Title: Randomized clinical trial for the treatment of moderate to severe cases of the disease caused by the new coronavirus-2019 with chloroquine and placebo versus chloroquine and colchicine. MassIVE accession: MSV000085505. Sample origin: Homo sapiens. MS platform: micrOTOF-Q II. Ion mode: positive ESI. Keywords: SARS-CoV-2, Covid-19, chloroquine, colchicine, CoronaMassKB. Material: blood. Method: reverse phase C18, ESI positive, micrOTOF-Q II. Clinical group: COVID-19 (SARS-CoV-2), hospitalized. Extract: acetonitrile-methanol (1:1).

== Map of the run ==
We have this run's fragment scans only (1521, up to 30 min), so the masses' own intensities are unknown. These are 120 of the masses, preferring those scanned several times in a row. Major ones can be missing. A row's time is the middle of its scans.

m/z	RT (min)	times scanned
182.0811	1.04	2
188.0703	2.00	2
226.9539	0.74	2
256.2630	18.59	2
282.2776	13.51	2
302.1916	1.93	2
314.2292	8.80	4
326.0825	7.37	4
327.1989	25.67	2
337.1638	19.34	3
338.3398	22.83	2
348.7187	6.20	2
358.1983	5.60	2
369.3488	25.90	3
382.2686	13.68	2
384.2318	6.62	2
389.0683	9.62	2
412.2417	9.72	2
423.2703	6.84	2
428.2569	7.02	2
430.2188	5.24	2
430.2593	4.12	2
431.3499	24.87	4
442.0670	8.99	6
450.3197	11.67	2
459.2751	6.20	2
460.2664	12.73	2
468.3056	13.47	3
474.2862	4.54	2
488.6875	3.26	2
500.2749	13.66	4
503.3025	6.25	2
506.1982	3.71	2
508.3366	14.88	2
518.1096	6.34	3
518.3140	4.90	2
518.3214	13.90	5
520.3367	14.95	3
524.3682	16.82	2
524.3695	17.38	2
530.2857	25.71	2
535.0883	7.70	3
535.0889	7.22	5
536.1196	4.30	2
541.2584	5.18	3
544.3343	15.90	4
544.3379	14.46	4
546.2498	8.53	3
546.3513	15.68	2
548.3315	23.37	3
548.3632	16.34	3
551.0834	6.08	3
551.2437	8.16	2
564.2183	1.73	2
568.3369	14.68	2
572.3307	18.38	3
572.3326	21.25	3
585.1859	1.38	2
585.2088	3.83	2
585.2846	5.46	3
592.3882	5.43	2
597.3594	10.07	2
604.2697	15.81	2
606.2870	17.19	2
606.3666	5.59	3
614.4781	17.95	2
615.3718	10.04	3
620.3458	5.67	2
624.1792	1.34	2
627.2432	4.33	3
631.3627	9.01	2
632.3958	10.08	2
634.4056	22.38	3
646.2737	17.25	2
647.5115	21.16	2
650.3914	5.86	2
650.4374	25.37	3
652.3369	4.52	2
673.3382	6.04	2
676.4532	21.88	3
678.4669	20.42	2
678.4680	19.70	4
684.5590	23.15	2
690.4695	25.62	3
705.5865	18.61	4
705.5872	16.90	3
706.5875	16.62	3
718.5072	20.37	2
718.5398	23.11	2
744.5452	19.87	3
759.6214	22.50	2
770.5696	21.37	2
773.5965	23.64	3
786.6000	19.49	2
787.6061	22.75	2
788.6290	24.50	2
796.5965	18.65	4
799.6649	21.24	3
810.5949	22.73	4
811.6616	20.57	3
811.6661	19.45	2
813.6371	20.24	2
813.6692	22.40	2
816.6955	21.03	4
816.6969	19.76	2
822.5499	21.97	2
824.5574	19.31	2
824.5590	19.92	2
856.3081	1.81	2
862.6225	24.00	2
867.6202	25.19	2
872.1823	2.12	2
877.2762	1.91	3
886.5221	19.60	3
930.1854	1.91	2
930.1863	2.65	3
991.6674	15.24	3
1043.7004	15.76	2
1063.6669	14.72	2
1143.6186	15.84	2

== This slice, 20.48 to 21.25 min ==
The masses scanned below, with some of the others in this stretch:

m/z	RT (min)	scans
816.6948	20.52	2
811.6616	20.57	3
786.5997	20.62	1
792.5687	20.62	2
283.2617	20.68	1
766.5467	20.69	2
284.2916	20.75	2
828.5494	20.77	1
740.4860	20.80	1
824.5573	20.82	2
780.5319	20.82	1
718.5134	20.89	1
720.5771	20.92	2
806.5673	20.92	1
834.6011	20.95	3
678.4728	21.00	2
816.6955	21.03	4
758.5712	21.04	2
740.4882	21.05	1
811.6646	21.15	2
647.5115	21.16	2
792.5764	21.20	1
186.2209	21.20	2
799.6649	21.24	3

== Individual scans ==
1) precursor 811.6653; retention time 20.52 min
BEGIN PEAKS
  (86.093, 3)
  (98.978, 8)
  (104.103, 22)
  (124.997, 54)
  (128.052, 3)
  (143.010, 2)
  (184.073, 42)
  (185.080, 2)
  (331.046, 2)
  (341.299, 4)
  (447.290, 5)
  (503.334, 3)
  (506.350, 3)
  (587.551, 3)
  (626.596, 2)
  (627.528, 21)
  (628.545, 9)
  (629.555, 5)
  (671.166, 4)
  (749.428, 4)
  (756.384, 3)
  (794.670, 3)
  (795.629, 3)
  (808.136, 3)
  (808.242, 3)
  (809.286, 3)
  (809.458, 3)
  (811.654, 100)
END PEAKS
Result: SM 42:3;O2, C47H91N2O6P, [M+H]+; sphingomyelin by its class-specific fragments. Only the total of carbons and double bonds is known.
Peak assignments: 795.629 C46H88N2O6P+ loss of CH4; 124.997 C4HN2O3+

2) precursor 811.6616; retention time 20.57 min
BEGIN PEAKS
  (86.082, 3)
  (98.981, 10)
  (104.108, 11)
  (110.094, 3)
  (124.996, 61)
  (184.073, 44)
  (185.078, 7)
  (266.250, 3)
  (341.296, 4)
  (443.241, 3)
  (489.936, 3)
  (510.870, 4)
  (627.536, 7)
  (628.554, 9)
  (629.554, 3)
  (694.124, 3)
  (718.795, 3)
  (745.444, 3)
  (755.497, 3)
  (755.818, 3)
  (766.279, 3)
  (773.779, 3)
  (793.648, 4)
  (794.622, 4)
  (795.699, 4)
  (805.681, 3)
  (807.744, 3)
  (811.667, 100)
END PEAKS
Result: sphingomyelin; SM 42:3;O2; C47H91N2O6P; [M+H]+. Only the total of carbons and double bonds is known.
Peak assignments: 811.667 precursor; 793.648 C47H90N2O5P+ loss of H2O; 184.073 C5H15NO4P+; 124.996 C4HN2O3+; 104.108 C5H14NO+

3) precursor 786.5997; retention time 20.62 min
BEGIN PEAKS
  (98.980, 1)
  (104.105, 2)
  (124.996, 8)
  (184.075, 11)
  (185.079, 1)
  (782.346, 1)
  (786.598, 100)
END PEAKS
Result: Level 3: PC 36:2 | C44H84NO8P | [M+H]+.
Peak assignments: 786.598 precursor; 184.075 C12H10NO+

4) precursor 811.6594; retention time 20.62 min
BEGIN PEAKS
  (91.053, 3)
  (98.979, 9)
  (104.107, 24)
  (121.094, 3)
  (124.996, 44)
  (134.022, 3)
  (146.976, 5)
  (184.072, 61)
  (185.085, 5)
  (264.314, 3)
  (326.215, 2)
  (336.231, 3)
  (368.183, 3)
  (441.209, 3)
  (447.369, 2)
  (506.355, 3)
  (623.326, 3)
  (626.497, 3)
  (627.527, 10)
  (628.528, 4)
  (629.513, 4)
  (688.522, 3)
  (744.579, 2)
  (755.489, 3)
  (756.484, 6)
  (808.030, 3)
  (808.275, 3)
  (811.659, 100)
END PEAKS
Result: Tentatively the lipid SM 42:3;O2 (C47H91N2O6P, [M+H]+). Confidence 0.57.
Peak assignments: 811.659 precursor; 506.355 C26H53NO6P+; 184.072 C5H15NO4P+; 134.022 C7H4NO2+; 124.996 C4HN2O3+; 104.107 C5H14NO+; 91.053 C7H7+

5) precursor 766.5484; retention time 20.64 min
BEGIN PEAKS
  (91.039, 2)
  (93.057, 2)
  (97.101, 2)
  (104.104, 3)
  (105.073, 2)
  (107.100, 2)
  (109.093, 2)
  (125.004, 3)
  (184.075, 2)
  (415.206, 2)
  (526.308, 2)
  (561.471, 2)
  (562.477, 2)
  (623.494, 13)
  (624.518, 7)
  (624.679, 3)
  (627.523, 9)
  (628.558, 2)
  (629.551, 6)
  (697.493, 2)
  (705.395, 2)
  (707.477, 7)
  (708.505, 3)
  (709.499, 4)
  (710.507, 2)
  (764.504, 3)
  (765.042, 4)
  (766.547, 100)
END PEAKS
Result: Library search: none. Formula: undetermined. Neutral losses: C3H9N to 707.477. Fragments with one fitting formula: 97.101 C7H13+.

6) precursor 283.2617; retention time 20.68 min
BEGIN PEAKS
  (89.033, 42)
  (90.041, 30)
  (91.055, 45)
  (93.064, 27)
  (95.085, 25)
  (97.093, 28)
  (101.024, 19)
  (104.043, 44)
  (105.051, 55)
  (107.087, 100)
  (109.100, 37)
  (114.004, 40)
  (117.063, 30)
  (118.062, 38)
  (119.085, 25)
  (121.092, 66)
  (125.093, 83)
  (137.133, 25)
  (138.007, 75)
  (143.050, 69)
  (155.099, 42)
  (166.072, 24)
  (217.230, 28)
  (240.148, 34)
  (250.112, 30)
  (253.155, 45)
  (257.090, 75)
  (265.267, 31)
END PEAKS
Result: Best ion formula, uncertain: C18H35O2+. Some main peaks are unassigned, so the spectrum may be mixed.

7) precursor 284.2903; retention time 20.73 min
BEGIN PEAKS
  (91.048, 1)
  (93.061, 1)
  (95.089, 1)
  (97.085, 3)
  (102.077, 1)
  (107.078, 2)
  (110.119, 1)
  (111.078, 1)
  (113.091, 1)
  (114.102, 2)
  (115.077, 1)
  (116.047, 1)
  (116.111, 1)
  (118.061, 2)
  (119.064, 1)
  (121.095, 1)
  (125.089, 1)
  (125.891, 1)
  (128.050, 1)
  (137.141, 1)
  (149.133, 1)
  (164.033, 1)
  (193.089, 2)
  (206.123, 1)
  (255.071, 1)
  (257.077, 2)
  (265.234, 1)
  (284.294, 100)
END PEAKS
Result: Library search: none. Formula: undetermined.

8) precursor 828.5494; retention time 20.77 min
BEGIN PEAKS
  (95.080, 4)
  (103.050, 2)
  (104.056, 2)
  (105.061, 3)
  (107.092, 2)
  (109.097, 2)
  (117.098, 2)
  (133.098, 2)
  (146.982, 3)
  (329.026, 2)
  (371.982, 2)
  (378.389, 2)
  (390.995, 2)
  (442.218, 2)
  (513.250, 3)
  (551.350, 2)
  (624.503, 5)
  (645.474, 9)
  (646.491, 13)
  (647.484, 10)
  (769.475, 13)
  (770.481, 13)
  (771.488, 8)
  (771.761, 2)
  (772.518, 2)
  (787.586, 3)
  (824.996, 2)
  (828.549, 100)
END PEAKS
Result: Probably PC O-38:7;O, C46H80NO8P, as [M+Na]+. Confidence 0.74.
Peak assignments: 828.549 precursor; 771.488 C43H73NaO8P+ loss of C3H7N; 769.475 C43H71NaO8P+ loss of C3H9N; 146.982 C2H5NaO4P+

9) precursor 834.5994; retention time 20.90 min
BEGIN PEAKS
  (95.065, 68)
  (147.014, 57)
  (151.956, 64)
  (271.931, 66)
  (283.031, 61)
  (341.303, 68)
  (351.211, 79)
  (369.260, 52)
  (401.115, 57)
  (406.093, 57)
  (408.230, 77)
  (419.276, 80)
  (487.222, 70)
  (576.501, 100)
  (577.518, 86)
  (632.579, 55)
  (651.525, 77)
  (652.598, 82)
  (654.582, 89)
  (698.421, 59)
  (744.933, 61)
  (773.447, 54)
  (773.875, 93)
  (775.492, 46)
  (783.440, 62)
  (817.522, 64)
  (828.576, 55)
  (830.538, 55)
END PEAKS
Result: Best ion formula, uncertain: C48H85NO8P+. A better scan would help confirm this.

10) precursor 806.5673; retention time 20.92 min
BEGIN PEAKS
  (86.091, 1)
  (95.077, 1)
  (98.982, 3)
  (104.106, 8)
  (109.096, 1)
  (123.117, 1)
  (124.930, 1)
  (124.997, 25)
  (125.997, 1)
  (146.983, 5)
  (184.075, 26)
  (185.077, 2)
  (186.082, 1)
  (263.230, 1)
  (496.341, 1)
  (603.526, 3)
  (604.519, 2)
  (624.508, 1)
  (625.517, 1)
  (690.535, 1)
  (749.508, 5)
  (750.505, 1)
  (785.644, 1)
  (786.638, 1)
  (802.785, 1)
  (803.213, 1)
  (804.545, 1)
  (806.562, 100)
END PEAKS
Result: Best ion formula, uncertain: C46H81NO8P+. Confidence 0.71. Class: Glycerophospholipids. A better scan would help confirm this.
Peak assignments: 806.562 precursor; 749.508 C43H74O8P+ loss of C3H7N; 184.075 C12H10NO+; 146.983 C4H4O4P+; 123.117 C9H15+; 104.106 C5H14NO+

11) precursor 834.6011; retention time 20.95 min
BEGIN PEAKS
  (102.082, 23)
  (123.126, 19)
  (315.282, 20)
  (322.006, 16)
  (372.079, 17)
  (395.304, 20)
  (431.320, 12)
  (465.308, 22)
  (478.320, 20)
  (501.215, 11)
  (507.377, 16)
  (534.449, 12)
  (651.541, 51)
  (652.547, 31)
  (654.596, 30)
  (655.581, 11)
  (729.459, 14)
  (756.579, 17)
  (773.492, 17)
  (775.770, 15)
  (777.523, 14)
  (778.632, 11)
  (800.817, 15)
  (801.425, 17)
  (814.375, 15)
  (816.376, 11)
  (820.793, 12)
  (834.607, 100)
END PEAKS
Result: Best ion formula, uncertain: C48H85NO8P+. A better scan would help confirm this.

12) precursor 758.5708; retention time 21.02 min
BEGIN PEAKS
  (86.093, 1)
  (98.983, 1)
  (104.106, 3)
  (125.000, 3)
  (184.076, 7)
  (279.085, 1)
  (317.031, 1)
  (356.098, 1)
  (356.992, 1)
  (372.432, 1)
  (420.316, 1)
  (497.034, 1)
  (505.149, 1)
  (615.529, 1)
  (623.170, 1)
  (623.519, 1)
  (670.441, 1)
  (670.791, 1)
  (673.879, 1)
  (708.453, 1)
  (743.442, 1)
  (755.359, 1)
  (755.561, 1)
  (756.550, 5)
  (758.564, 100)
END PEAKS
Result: Probably PC 34:2, C42H80NO8P, as [M+H]+. Confidence 0.74.
Peak assignments: 758.564 precursor; 184.076 C12H10NO+; 125.000 C2H6O4P+; 104.106 C5H14NO+; 98.983 H4O4P+

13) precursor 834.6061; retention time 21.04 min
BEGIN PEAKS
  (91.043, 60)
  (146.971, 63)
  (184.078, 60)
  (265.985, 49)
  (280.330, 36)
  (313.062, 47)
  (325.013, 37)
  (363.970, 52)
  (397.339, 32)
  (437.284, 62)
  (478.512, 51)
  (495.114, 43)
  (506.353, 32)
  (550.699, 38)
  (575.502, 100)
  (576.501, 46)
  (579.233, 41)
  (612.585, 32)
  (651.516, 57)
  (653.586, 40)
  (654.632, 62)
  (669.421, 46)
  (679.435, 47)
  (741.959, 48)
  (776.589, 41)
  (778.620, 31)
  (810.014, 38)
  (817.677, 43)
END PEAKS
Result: Best ion formula, uncertain: C48H85NO8P+. A better scan would help confirm this.

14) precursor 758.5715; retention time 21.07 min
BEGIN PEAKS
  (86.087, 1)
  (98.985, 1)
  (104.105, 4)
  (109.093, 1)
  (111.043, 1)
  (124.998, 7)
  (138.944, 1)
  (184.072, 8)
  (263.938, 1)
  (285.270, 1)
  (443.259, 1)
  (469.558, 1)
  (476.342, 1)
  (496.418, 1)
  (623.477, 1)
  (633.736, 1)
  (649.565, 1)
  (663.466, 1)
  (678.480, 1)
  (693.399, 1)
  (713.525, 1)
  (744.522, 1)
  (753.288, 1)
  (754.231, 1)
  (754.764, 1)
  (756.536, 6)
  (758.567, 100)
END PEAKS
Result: Probably PC 34:2, C42H80NO8P, as [M+H]+. Confidence 0.90.
Peak assignments: 758.567 precursor; 678.480 C39H69NO6P+; 663.466 C39H68O6P+; 623.477 C37H68O5P+ loss of C5H13NO3; 184.072 C5H15NO4P+; 124.998 C2H6O4P+; 111.043 C6H7O2+; 104.105 C5H14NO+; 98.985 H4O4P+

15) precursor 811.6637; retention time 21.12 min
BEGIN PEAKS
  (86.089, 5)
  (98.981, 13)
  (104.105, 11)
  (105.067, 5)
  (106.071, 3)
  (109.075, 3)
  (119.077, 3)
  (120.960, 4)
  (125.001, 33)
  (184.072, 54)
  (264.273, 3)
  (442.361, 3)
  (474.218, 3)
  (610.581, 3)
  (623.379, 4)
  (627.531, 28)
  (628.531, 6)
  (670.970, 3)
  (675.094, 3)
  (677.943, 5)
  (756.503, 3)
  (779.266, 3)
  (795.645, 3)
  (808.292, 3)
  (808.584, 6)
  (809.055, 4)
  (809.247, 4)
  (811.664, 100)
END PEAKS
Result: Fragments are those of a sphingomyelin. Mass fits SM 42:3;O2, C47H91N2O6P, as [M+H]+.
Peak assignments: 811.664 precursor; 184.072 C5H15NO4P+; 125.001 C2H6O4P+; 109.075 C6H9N2+; 105.067 C3H9N2O2+

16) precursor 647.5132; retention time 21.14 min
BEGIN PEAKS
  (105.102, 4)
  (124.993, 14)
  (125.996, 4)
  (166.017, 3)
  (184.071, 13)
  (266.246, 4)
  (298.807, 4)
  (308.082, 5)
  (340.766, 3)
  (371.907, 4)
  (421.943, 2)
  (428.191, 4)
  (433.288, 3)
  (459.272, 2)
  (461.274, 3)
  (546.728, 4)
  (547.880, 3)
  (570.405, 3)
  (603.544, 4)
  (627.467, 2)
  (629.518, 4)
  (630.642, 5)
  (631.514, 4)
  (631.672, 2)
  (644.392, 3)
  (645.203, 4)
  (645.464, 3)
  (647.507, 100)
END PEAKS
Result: Lipid: SM 30:1;O2 (C35H71N2O6P, [M+H]+).
Peak assignments: 647.507 precursor; 266.246 C17H32NO+; 184.071 C5H15NO4P+; 105.102 C4H13N2O+

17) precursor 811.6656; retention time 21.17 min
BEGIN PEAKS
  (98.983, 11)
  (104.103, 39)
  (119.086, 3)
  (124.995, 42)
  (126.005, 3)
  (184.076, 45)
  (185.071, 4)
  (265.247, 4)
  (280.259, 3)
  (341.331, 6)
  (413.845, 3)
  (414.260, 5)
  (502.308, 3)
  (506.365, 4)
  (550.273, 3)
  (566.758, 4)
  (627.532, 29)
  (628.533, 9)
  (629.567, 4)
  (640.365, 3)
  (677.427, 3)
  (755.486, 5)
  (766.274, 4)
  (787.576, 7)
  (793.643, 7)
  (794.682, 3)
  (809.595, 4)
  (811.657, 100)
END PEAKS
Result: Likely formula C47H91N2O6P ([M+H]+, ion C47H92N2O6P+).

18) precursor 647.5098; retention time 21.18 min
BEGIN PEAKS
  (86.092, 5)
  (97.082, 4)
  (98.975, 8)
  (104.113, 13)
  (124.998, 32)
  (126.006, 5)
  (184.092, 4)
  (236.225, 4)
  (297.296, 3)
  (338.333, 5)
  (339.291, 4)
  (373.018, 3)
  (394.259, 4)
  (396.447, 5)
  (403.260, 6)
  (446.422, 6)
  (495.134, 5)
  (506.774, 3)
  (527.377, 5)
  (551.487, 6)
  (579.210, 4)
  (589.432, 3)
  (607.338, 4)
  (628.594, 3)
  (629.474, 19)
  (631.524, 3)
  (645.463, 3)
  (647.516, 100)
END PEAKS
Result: Best ion formula, uncertain: C35H72N2O6P+. Confidence 0.57.
Peak assignments: 647.516 precursor; 589.432 C31H62N2O6P+ loss of C4H10; 551.487 C30H68N2O4P+ loss of C5H4O2; 403.260 C21H40O5P+

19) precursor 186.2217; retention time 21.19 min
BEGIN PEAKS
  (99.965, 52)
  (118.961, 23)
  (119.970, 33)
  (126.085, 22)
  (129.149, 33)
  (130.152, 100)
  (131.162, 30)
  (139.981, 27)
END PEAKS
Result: Best ion formula, uncertain: C12H28N+. Some main peaks are unassigned, so the spectrum may be mixed.

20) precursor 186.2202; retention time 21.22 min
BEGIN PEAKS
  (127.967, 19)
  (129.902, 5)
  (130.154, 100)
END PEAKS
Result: Best ion formula, uncertain: C12H28N+. Some main peaks are unassigned, so the spectrum may be mixed.

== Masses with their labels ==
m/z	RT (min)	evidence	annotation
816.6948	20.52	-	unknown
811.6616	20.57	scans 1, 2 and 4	SM 42:3;O2, C47H91N2O6P [M+H]+
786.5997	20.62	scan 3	PC 36:2, C44H84NO8P [M+H]+
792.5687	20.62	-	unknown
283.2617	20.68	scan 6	tentatively C18H35O2+ (the spectrum may be mixed)
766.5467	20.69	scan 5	unknown
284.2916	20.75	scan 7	unknown
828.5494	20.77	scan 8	likely PC O-38:7;O, C46H80NO8P [M+Na]+
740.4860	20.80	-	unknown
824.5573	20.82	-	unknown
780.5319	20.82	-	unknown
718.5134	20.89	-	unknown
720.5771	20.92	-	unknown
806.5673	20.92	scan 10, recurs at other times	tentatively C46H81NO8P+ (perhaps background, or a peak's tail)
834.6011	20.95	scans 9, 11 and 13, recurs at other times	tentatively C48H85NO8P+ (perhaps background, or a peak's tail)
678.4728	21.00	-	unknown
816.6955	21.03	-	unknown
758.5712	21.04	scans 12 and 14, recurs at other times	likely PC 34:2, C42H80NO8P [M+H]+ (perhaps background, or a peak's tail)
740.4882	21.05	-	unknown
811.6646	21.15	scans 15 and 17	SM 42:3;O2, C47H91N2O6P [M+H]+
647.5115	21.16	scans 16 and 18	SM 30:1;O2, C35H71N2O6P [M+H]+
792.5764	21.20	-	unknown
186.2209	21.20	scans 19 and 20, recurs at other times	tentatively C12H28N+ (the spectrum may be mixed) (perhaps background, or a peak's tail)
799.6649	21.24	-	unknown